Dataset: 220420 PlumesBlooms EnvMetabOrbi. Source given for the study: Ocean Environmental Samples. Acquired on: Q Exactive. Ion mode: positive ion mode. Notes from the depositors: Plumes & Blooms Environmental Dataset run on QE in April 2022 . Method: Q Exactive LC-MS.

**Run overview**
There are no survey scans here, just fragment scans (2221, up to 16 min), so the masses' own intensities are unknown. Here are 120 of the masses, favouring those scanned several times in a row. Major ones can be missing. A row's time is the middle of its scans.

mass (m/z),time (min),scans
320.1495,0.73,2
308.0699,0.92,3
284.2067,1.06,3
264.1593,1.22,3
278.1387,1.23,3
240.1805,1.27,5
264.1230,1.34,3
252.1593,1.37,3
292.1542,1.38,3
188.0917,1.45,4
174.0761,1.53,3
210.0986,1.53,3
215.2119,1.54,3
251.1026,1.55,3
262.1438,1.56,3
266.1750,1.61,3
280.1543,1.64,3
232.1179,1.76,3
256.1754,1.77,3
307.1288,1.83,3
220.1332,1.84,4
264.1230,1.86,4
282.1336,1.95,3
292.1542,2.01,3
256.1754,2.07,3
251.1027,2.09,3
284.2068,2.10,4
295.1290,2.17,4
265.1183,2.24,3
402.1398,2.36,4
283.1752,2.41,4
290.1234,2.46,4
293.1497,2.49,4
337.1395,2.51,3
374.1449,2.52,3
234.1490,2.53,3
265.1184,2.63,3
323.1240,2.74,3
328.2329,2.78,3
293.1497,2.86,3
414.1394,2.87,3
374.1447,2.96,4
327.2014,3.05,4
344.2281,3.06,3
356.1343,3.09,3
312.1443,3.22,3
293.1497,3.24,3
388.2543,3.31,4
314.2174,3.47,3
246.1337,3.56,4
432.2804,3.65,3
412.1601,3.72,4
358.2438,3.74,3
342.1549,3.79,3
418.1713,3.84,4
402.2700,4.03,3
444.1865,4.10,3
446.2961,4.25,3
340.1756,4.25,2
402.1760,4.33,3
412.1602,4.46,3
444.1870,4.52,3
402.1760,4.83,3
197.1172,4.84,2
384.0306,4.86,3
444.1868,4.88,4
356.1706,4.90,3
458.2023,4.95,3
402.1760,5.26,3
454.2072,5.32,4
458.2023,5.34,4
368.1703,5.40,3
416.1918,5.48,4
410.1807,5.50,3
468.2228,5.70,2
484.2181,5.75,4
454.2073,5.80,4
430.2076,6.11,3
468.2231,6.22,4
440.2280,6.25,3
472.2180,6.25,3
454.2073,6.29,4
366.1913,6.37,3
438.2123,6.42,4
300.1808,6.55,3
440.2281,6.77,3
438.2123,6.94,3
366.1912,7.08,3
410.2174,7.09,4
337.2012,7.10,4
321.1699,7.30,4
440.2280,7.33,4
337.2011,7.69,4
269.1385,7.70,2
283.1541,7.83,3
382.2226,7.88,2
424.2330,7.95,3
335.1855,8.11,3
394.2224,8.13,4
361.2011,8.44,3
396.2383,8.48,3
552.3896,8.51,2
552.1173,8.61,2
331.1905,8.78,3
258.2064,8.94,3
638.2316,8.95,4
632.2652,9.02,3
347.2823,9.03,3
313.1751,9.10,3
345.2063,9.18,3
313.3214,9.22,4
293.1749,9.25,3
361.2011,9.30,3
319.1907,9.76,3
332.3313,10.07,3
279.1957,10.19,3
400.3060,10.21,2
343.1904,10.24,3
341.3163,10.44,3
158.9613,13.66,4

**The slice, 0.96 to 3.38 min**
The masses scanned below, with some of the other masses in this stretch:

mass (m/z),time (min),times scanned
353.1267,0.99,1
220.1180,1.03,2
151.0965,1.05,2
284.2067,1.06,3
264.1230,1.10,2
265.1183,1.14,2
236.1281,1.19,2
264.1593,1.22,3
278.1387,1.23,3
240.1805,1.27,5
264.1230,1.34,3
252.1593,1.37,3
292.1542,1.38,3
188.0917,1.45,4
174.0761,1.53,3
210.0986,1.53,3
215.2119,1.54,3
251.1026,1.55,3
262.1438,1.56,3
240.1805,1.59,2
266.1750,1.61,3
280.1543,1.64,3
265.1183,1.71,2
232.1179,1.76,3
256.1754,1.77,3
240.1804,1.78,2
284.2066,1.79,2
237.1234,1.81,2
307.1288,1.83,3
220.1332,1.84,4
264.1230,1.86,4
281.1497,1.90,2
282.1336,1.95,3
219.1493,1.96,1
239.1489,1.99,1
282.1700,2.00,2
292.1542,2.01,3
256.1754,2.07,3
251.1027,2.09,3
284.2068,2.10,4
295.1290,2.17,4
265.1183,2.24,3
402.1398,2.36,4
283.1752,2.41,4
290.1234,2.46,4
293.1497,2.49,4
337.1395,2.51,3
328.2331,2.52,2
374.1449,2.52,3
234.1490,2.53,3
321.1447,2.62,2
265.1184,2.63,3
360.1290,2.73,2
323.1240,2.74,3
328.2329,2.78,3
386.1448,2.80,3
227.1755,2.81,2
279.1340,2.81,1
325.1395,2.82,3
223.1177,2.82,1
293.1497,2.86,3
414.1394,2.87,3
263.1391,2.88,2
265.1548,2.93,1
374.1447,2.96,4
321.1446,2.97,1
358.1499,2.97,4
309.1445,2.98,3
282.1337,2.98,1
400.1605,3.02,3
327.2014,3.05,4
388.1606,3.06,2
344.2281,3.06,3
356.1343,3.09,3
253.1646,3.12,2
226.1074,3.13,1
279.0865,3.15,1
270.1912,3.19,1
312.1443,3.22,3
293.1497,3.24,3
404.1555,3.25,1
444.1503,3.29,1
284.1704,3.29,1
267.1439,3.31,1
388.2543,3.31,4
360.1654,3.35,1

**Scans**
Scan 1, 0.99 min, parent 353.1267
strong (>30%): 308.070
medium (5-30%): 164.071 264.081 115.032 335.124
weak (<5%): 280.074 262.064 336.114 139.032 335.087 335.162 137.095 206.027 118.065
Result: Best ion formula, uncertain: C17H22ClN2O4+.

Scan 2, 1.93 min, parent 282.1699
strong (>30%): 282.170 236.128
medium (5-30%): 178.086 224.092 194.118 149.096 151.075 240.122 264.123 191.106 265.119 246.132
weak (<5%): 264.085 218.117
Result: Ion formula C15H24NO4+; adduct and structure open.
Fragment ions: 149.096 C10H13O+; 151.075 C9H11O2+; 178.086 C10H12NO2+; 191.106 C12H15O2+; 194.118 C11H16NO2+; 218.117 C13H16NO2+; 224.092 C11H14NO4+; 236.128 C13H18NO3+; 240.122 C12H18NO4+; 282.170 C15H24NO4+ (precursor)

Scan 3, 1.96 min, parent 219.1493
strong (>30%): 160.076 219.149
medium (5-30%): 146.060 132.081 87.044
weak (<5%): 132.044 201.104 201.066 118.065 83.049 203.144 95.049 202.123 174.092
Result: C13H19N2O+; most likely C13H18N2O as [M+H]+. No structure assigned.
Fragment ions: 132.081 C9H10N+; 146.060 C9H8NO+; 160.076 C10H10NO+; 219.149 C13H19N2O+ (precursor)

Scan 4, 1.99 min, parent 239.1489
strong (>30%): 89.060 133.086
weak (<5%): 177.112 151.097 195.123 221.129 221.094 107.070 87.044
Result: Ion formula C10H23O6+; adduct and structure open. Possibly formed in the source.
Fragment ions: 89.060 C4H9O2+; 133.086 C6H13O3+

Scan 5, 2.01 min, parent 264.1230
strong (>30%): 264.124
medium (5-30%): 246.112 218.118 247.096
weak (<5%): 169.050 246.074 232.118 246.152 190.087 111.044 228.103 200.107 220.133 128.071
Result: Ion formula C14H18NO4+; adduct and structure open.
Fragment ions: 111.044 C6H7O2+; 128.071 C6H10NO2+; 169.050 C8H9O4+; 190.087 C11H12NO2+; 200.107 C13H14NO+; 218.118 C13H16NO2+; 220.133 C13H18NO2+; 228.103 C14H14NO2+; 246.112 C14H16NO3+; 247.096 C14H15O4+; 264.124 C14H18NO4+ (precursor)

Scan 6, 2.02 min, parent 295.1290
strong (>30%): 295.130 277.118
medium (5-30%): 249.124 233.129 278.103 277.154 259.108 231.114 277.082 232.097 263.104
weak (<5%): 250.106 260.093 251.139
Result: Ion formula C14H19N2O5+; adduct and structure open.
Fragment ions: 232.097 C13H14NO3+; 233.129 C13H17N2O2+; 249.124 C13H17N2O3+; 251.139 C13H19N2O3+; 259.108 C14H15N2O3+; 260.093 C14H14NO4+; 277.118 C14H17N2O4+; 278.103 C14H16NO5+; 295.130 C14H19N2O5+ (precursor)

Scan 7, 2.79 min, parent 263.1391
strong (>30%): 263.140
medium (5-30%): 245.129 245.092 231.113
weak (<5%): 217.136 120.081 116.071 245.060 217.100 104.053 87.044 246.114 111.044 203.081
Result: Ion formula C14H19N2O3+; adduct and structure open.
Fragment ions: 87.044 C4H7O2+; 111.044 C6H7O2+; 116.071 C5H10NO2+; 120.081 C8H10N+; 203.081 C11H11N2O2+; 231.113 C13H15N2O2+; 245.129 C14H17N2O2+; 263.140 C14H19N2O3+ (precursor)

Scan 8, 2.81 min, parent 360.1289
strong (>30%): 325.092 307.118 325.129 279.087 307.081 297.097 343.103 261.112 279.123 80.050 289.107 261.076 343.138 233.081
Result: Ion formula C15H22NO9+; adduct and structure open.
Fragment ions: 233.081 C13H13O4+; 261.076 C14H13O5+; 279.087 C14H15O6+; 297.097 C14H17O7+; 307.081 C15H15O7+; 325.092 C15H17O8+; 343.103 C15H19O9+

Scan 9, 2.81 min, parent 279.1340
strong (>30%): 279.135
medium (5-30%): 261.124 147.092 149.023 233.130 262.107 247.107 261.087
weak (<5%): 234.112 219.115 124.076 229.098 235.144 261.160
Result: Ion formula C14H19N2O4+; adduct and structure open.
Fragment ions: 124.076 C7H10NO+; 147.092 C9H11N2+; 149.023 C8H5O3+; 229.098 C13H13N2O2+; 235.144 C13H19N2O2+; 261.124 C14H17N2O3+; 262.107 C14H16NO4+; 279.135 C14H19N2O4+ (precursor)

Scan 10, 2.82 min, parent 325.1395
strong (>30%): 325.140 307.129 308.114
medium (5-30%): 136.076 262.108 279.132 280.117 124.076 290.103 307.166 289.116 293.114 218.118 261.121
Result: Ion formula C15H21N2O6+; adduct and structure open.
Fragment ions: 124.076 C7H10NO+; 136.076 C8H10NO+; 218.118 C13H16NO2+; 262.108 C14H16NO4+; 290.103 C15H16NO5+; 293.114 C14H17N2O5+; 307.129 C15H19N2O5+; 325.140 C15H21N2O6+ (precursor)

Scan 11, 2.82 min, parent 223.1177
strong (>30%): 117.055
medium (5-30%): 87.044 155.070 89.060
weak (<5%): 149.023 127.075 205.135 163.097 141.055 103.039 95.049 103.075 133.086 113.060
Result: C9H19O6+; most likely C9H18O6 as [M+H]+. No structure assigned.
Fragment ions: 87.044 C4H7O2+; 89.060 C4H9O2+; 117.055 C5H9O3+; 155.070 C8H11O3+

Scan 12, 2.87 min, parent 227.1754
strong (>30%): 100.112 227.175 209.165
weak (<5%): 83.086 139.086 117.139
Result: Ion formula C12H23N2O2+; adduct and structure open.
Fragment ions: 83.086 C6H11+; 100.112 C6H14N+; 209.165 C12H21N2O+; 227.175 C12H23N2O2+ (precursor)

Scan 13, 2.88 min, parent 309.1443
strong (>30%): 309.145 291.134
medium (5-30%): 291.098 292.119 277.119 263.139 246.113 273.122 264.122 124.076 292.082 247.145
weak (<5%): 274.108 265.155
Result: Ion formula C15H21N2O5+; adduct and structure open.
Fragment ions: 124.076 C7H10NO+; 246.113 C14H16NO3+; 247.145 C14H19N2O2+; 263.139 C14H19N2O3+; 264.122 C14H18NO4+; 265.155 C14H21N2O3+; 274.108 C15H16NO4+; 277.119 C14H17N2O4+; 291.134 C15H19N2O4+; 309.145 C15H21N2O5+ (precursor)

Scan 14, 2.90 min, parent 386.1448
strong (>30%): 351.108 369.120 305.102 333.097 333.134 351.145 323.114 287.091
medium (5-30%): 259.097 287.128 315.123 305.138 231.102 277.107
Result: C17H24NO9+; most likely C17H20O9 as [M+NH4]+. No structure assigned.
Fragment ions: 231.102 C14H15O3+; 259.097 C15H15O4+; 277.107 C15H17O5+; 287.091 C16H15O5+; 305.102 C16H17O6+; 323.114 C16H19O7+; 333.097 C17H17O7+; 351.108 C17H19O8+

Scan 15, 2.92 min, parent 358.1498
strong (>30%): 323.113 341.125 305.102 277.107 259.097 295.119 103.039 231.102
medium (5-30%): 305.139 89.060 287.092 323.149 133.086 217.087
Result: C16H24NO8+; most likely C16H20O8 as [M+NH4]+. No structure assigned.
Fragment ions: 89.060 C4H9O2+; 103.039 C4H7O3+; 133.086 C6H13O3+; 217.087 C13H13O3+; 231.102 C14H15O3+; 259.097 C15H15O4+; 277.107 C15H17O5+; 287.092 C16H15O5+; 305.102 C16H17O6+; 323.113 C16H19O7+

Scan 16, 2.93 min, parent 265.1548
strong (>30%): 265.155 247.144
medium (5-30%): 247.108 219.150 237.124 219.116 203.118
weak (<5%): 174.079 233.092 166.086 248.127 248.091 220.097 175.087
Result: Ion formula C14H21N2O3+; adduct and structure open.
Fragment ions: 203.118 C12H15N2O+; 219.150 C13H19N2O+; 237.124 C12H17N2O3+; 247.144 C14H19N2O2+; 265.155 C14H21N2O3+ (precursor)

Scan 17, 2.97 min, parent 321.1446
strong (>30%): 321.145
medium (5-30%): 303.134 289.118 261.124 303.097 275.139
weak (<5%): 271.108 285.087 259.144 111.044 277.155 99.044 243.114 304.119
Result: Ion formula C16H21N2O5+; adduct and structure open.
Fragment ions: 99.044 C5H7O2+; 111.044 C6H7O2+; 243.114 C14H15N2O2+; 259.144 C15H19N2O2+; 261.124 C14H17N2O3+; 271.108 C15H15N2O3+; 275.139 C15H19N2O3+; 277.155 C15H21N2O3+; 289.118 C15H17N2O4+; 303.134 C16H19N2O4+; 304.119 C16H18NO5+; 321.145 C16H21N2O5+ (precursor)

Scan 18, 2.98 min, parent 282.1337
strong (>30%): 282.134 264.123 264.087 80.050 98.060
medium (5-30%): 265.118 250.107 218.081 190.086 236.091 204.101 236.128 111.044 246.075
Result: Ion formula C14H20NO5+; adduct and structure open.
Fragment ions: 80.050 C5H6N+; 98.060 C5H8NO+; 111.044 C6H7O2+; 190.086 C11H12NO2+; 204.101 C12H14NO2+; 218.081 C12H12NO3+; 236.091 C12H14NO4+; 236.128 C13H18NO3+; 250.107 C13H16NO4+; 264.123 C14H18NO4+; 282.134 C14H20NO5+ (precursor)

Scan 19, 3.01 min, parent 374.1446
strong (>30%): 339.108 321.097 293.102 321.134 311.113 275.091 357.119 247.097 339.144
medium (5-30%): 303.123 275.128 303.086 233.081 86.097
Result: Ion formula C16H24NO9+; adduct and structure open.
Fragment ions: 233.081 C13H13O4+; 247.097 C14H15O4+; 275.091 C15H15O5+; 293.102 C15H17O6+; 303.086 C16H15O6+; 311.113 C15H19O7+; 321.097 C16H17O7+; 339.108 C16H19O8+; 357.119 C16H21O9+

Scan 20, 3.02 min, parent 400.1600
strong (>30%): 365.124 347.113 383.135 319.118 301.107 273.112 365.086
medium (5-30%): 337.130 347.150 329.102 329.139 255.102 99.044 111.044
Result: C18H26NO9+; most likely C18H22O9 as [M+NH4]+. No structure assigned.
Fragment ions: 99.044 C5H7O2+; 111.044 C6H7O2+; 255.102 C16H15O3+; 273.112 C16H17O4+; 301.107 C17H17O5+; 319.118 C17H19O6+; 329.102 C18H17O6+; 347.113 C18H19O7+; 365.124 C18H21O8+

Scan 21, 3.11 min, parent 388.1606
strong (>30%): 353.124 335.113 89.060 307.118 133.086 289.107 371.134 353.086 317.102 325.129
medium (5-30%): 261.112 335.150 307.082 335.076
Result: C17H26NO9+; most likely C17H22O9 as [M+NH4]+. No structure assigned.
Fragment ions: 89.060 C4H9O2+; 133.086 C6H13O3+; 261.112 C15H17O4+; 289.107 C16H17O5+; 307.082 C15H15O7+; 307.118 C16H19O6+; 317.102 C17H17O6+; 325.129 C16H21O7+; 335.113 C17H19O7+; 353.124 C17H21O8+; 371.134 C17H23O9+

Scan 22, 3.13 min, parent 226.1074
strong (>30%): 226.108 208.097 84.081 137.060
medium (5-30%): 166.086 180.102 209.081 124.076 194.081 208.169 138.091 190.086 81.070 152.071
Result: C11H16NO4+; most likely C11H15NO4 as [M+H]+. No structure assigned.
Fragment ions: 81.070 C6H9+; 84.081 C5H10N+; 124.076 C7H10NO+; 137.060 C8H9O2+; 138.091 C8H12NO+; 152.071 C8H10NO2+; 166.086 C9H12NO2+; 180.102 C10H14NO2+; 190.086 C11H12NO2+; 194.081 C10H12NO3+; 208.097 C11H14NO3+; 209.081 C11H13O4+; 226.108 C11H16NO4+ (precursor)

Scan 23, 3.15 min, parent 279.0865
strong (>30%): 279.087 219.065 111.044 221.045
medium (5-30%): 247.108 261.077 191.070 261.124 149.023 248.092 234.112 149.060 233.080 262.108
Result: Ion formula C14H15O6+; adduct and structure open.
Fragment ions: 111.044 C6H7O2+; 149.023 C8H5O3+; 149.060 C9H9O2+; 191.070 C11H11O3+; 219.065 C12H11O4+; 221.045 C11H9O5+; 261.077 C14H13O5+; 279.087 C14H15O6+ (precursor)

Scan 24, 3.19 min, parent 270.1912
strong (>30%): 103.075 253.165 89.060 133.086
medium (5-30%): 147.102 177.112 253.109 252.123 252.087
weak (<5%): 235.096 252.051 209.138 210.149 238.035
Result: [M+NH4]+ of C11H24O6: 2,5,8,11,14-Pentaoxahexadecan-16-ol, COCCOCCOCCOCCOCCO. Likely class: Organooxygen compounds.
Ranked candidates for C11H24O6 [M+NH4]+: 2,5,8,11,14-Pentaoxahexadecan-16-ol, COCCOCCOCCOCCOCCO 0.94; other 0.06
Fragment ions: 89.060 C4H9O2+; 103.075 C5H11O2+; 133.086 C6H13O3+; 147.102 C7H15O3+; 177.112 C8H17O4+; 253.165 C11H25O6+

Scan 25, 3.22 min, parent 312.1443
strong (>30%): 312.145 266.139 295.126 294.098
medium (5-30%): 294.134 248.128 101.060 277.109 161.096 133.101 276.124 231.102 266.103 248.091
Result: C15H22NO6+; most likely C15H21NO6 as [M+H]+. No structure assigned.
Fragment ions: 101.060 C5H9O2+; 133.101 C10H13+; 161.096 C11H13O+; 231.102 C14H15O3+; 248.091 C13H14NO4+; 248.128 C14H18NO3+; 266.103 C13H16NO5+; 266.139 C14H20NO4+; 276.124 C15H18NO4+; 294.134 C15H20NO5+; 312.145 C15H22NO6+ (precursor)

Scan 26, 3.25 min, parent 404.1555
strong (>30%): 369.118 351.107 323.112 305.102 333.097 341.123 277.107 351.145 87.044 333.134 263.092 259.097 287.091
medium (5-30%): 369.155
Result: C17H26NO10+; most likely C17H22O10 as [M+NH4]+. No structure assigned.
Fragment ions: 87.044 C4H7O2+; 259.097 C15H15O4+; 263.092 C14H15O5+; 277.107 C15H17O5+; 287.091 C16H15O5+; 305.102 C16H17O6+; 323.112 C16H19O7+; 333.097 C17H17O7+; 341.123 C16H21O8+; 351.107 C17H19O8+; 369.118 C17H21O9+

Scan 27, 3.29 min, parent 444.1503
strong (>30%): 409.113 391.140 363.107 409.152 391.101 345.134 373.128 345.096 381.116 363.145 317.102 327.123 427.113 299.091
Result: C19H26NO11+; most likely C19H22O11 as [M+NH4]+. No structure assigned.
Fragment ions: 299.091 C17H15O5+; 317.102 C17H17O6+; 345.096 C18H17O7+; 363.107 C18H19O8+; 409.113 C19H21O10+

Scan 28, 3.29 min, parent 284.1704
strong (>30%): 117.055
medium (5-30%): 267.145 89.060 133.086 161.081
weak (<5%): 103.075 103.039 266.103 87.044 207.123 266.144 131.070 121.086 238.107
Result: [M+NH4]+ of C11H22O7; best candidate, uncertain: COC(=O)COCCOCCOCCOCCO. Likely class: Carboxylic acids and derivatives.
Ranked candidates for C11H22O7 [M+NH4]+: COC(=O)COCCOCCOCCOCCO 0.69; other 0.31
Fragment ions: 89.060 C4H9O2+; 117.055 C5H9O3+; 133.086 C6H13O3+; 267.145 C11H23O7+

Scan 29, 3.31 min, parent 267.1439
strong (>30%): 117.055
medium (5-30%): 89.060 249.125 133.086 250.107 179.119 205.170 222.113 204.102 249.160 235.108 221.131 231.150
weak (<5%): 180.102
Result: Appears at about the same time as scan 28, and together they fit one molecule, C11H22O7, as [M+NH4]+ there and [M+H]+ here. The ion is then C11H23O7+.
Fragment ions: 89.060 C4H9O2+; 117.055 C5H9O3+; 133.086 C6H13O3+

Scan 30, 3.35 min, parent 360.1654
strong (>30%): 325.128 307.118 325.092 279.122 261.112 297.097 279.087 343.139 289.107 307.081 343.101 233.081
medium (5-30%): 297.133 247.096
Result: C16H26NO8+; most likely C16H22O8 as [M+NH4]+. No structure assigned.
Fragment ions: 233.081 C13H13O4+; 247.096 C14H15O4+; 261.112 C15H17O4+; 279.087 C14H15O6+; 279.122 C15H19O5+; 289.107 C16H17O5+; 297.097 C14H17O7+; 297.133 C15H21O6+; 307.118 C16H19O6+; 325.128 C16H21O7+; 343.139 C16H23O8+

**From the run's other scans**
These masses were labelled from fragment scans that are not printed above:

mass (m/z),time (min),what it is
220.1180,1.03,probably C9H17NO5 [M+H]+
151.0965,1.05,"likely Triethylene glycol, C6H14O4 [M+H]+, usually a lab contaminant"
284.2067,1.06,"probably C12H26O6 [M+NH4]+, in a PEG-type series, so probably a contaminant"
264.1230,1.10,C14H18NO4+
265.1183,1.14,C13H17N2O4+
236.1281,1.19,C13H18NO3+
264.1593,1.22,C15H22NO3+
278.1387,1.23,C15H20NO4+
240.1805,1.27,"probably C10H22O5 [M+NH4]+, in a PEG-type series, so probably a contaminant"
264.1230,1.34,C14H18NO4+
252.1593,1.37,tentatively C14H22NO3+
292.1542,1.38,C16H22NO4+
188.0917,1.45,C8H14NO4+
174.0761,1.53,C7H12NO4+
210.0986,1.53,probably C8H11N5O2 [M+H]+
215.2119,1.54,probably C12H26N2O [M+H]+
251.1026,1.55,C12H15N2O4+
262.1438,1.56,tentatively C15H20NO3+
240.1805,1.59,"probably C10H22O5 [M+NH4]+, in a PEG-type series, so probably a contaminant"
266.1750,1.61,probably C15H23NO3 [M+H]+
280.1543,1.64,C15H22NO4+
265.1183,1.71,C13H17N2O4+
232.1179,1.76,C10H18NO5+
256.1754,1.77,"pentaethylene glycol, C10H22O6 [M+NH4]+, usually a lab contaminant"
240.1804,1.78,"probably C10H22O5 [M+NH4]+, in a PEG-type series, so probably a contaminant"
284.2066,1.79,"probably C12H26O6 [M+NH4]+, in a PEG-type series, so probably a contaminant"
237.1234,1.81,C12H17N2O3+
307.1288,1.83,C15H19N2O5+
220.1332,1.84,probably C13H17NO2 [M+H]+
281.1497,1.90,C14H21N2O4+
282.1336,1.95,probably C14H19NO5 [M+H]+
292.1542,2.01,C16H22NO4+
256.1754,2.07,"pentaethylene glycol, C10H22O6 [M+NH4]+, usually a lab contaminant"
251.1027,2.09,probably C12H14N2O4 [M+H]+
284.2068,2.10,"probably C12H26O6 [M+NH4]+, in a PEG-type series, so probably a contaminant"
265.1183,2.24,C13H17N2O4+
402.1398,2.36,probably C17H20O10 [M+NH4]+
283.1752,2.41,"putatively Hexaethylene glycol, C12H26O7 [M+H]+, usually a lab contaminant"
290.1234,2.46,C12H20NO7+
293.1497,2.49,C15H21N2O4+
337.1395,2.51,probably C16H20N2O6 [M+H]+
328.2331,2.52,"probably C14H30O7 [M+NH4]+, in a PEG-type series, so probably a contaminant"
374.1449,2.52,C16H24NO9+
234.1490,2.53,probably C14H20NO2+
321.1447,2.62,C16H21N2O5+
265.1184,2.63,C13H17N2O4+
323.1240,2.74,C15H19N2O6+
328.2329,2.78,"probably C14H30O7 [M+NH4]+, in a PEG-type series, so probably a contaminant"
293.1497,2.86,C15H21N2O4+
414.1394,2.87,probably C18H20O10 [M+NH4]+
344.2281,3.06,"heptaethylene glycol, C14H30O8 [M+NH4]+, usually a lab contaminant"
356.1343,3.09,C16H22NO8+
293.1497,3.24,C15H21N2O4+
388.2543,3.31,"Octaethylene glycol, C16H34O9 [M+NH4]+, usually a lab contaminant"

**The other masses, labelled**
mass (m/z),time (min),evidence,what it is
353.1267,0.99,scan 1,tentatively C17H22ClN2O4+
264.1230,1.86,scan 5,C14H18NO4+
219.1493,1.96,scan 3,probably C13H18N2O [M+H]+
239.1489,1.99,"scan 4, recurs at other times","C10H23O6+ (perhaps background, or a peak's tail)"
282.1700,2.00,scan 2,C15H24NO4+
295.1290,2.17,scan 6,C14H19N2O5+
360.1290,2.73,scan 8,C15H22NO9+
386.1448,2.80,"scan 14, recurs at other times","probably C17H20O9 [M+NH4]+ (perhaps background, or a peak's tail)"
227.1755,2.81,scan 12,C12H23N2O2+
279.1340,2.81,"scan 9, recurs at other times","C14H19N2O4+ (perhaps background, or a peak's tail)"
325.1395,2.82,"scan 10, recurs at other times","C15H21N2O6+ (perhaps background, or a peak's tail)"
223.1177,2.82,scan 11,probably C9H18O6 [M+H]+
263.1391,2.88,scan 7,C14H19N2O3+
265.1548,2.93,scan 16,C14H21N2O3+
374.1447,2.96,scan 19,C16H24NO9+
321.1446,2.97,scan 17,C16H21N2O5+
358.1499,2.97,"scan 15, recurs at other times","probably C16H20O8 [M+NH4]+ (perhaps background, or a peak's tail)"
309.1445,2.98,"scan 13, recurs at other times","C15H21N2O5+ (perhaps background, or a peak's tail)"
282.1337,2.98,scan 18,C14H20NO5+
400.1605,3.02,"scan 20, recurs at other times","probably C18H22O9 [M+NH4]+ (perhaps background, or a peak's tail)"
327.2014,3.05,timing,"probably [M+H]+ of the molecule that gives 344.2281 (heptaethylene glycol), usually a lab contaminant"
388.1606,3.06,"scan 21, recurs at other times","probably C17H22O9 [M+NH4]+ (perhaps background, or a peak's tail)"
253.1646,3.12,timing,"probably [M+H]+ of the molecule that gives 270.1912 (2,5,8,11,14-Pentaoxahexadecan-16-ol), usually a lab contaminant"
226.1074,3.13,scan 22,probably C11H15NO4 [M+H]+
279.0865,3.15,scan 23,C14H15O6+
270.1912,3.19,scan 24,"2,5,8,11,14-Pentaoxahexadecan-16-ol, C11H24O6 [M+NH4]+, usually a lab contaminant"
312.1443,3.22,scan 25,probably C15H21NO6 [M+H]+
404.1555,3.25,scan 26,probably C17H22O10 [M+NH4]+
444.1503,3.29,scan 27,probably C19H22O11 [M+NH4]+
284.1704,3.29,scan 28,"tentatively COC(=O)COCCOCCOCCOCCO, C11H22O7 [M+NH4]+, usually a lab contaminant"
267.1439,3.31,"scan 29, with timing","probably [M+H]+ of the molecule that gives 284.1704 (tentatively COC(=O)COCCOCCOCCOCCO), usually a lab contaminant"
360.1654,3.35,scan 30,probably C16H22O8 [M+NH4]+

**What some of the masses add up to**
- At 3.06 min, 2 masses probably come from one molecule, heptaethylene glycol (C14H30O8), usually a lab contaminant: 344.2281 [M+NH4]+ and 327.2014 [M+H]+.
- At 3.19 min, 2 masses probably come from one molecule, 2,5,8,11,14-Pentaoxahexadecan-16-ol (C11H24O6), usually a lab contaminant: 270.1912 [M+NH4]+ and 253.1646 [M+H]+.
- At 3.29 min, 2 masses probably come from one molecule, tentatively COC(=O)COCCOCCOCCOCCO (C11H22O7), usually a lab contaminant: 284.1704 [M+NH4]+ and 267.1439 [M+H]+.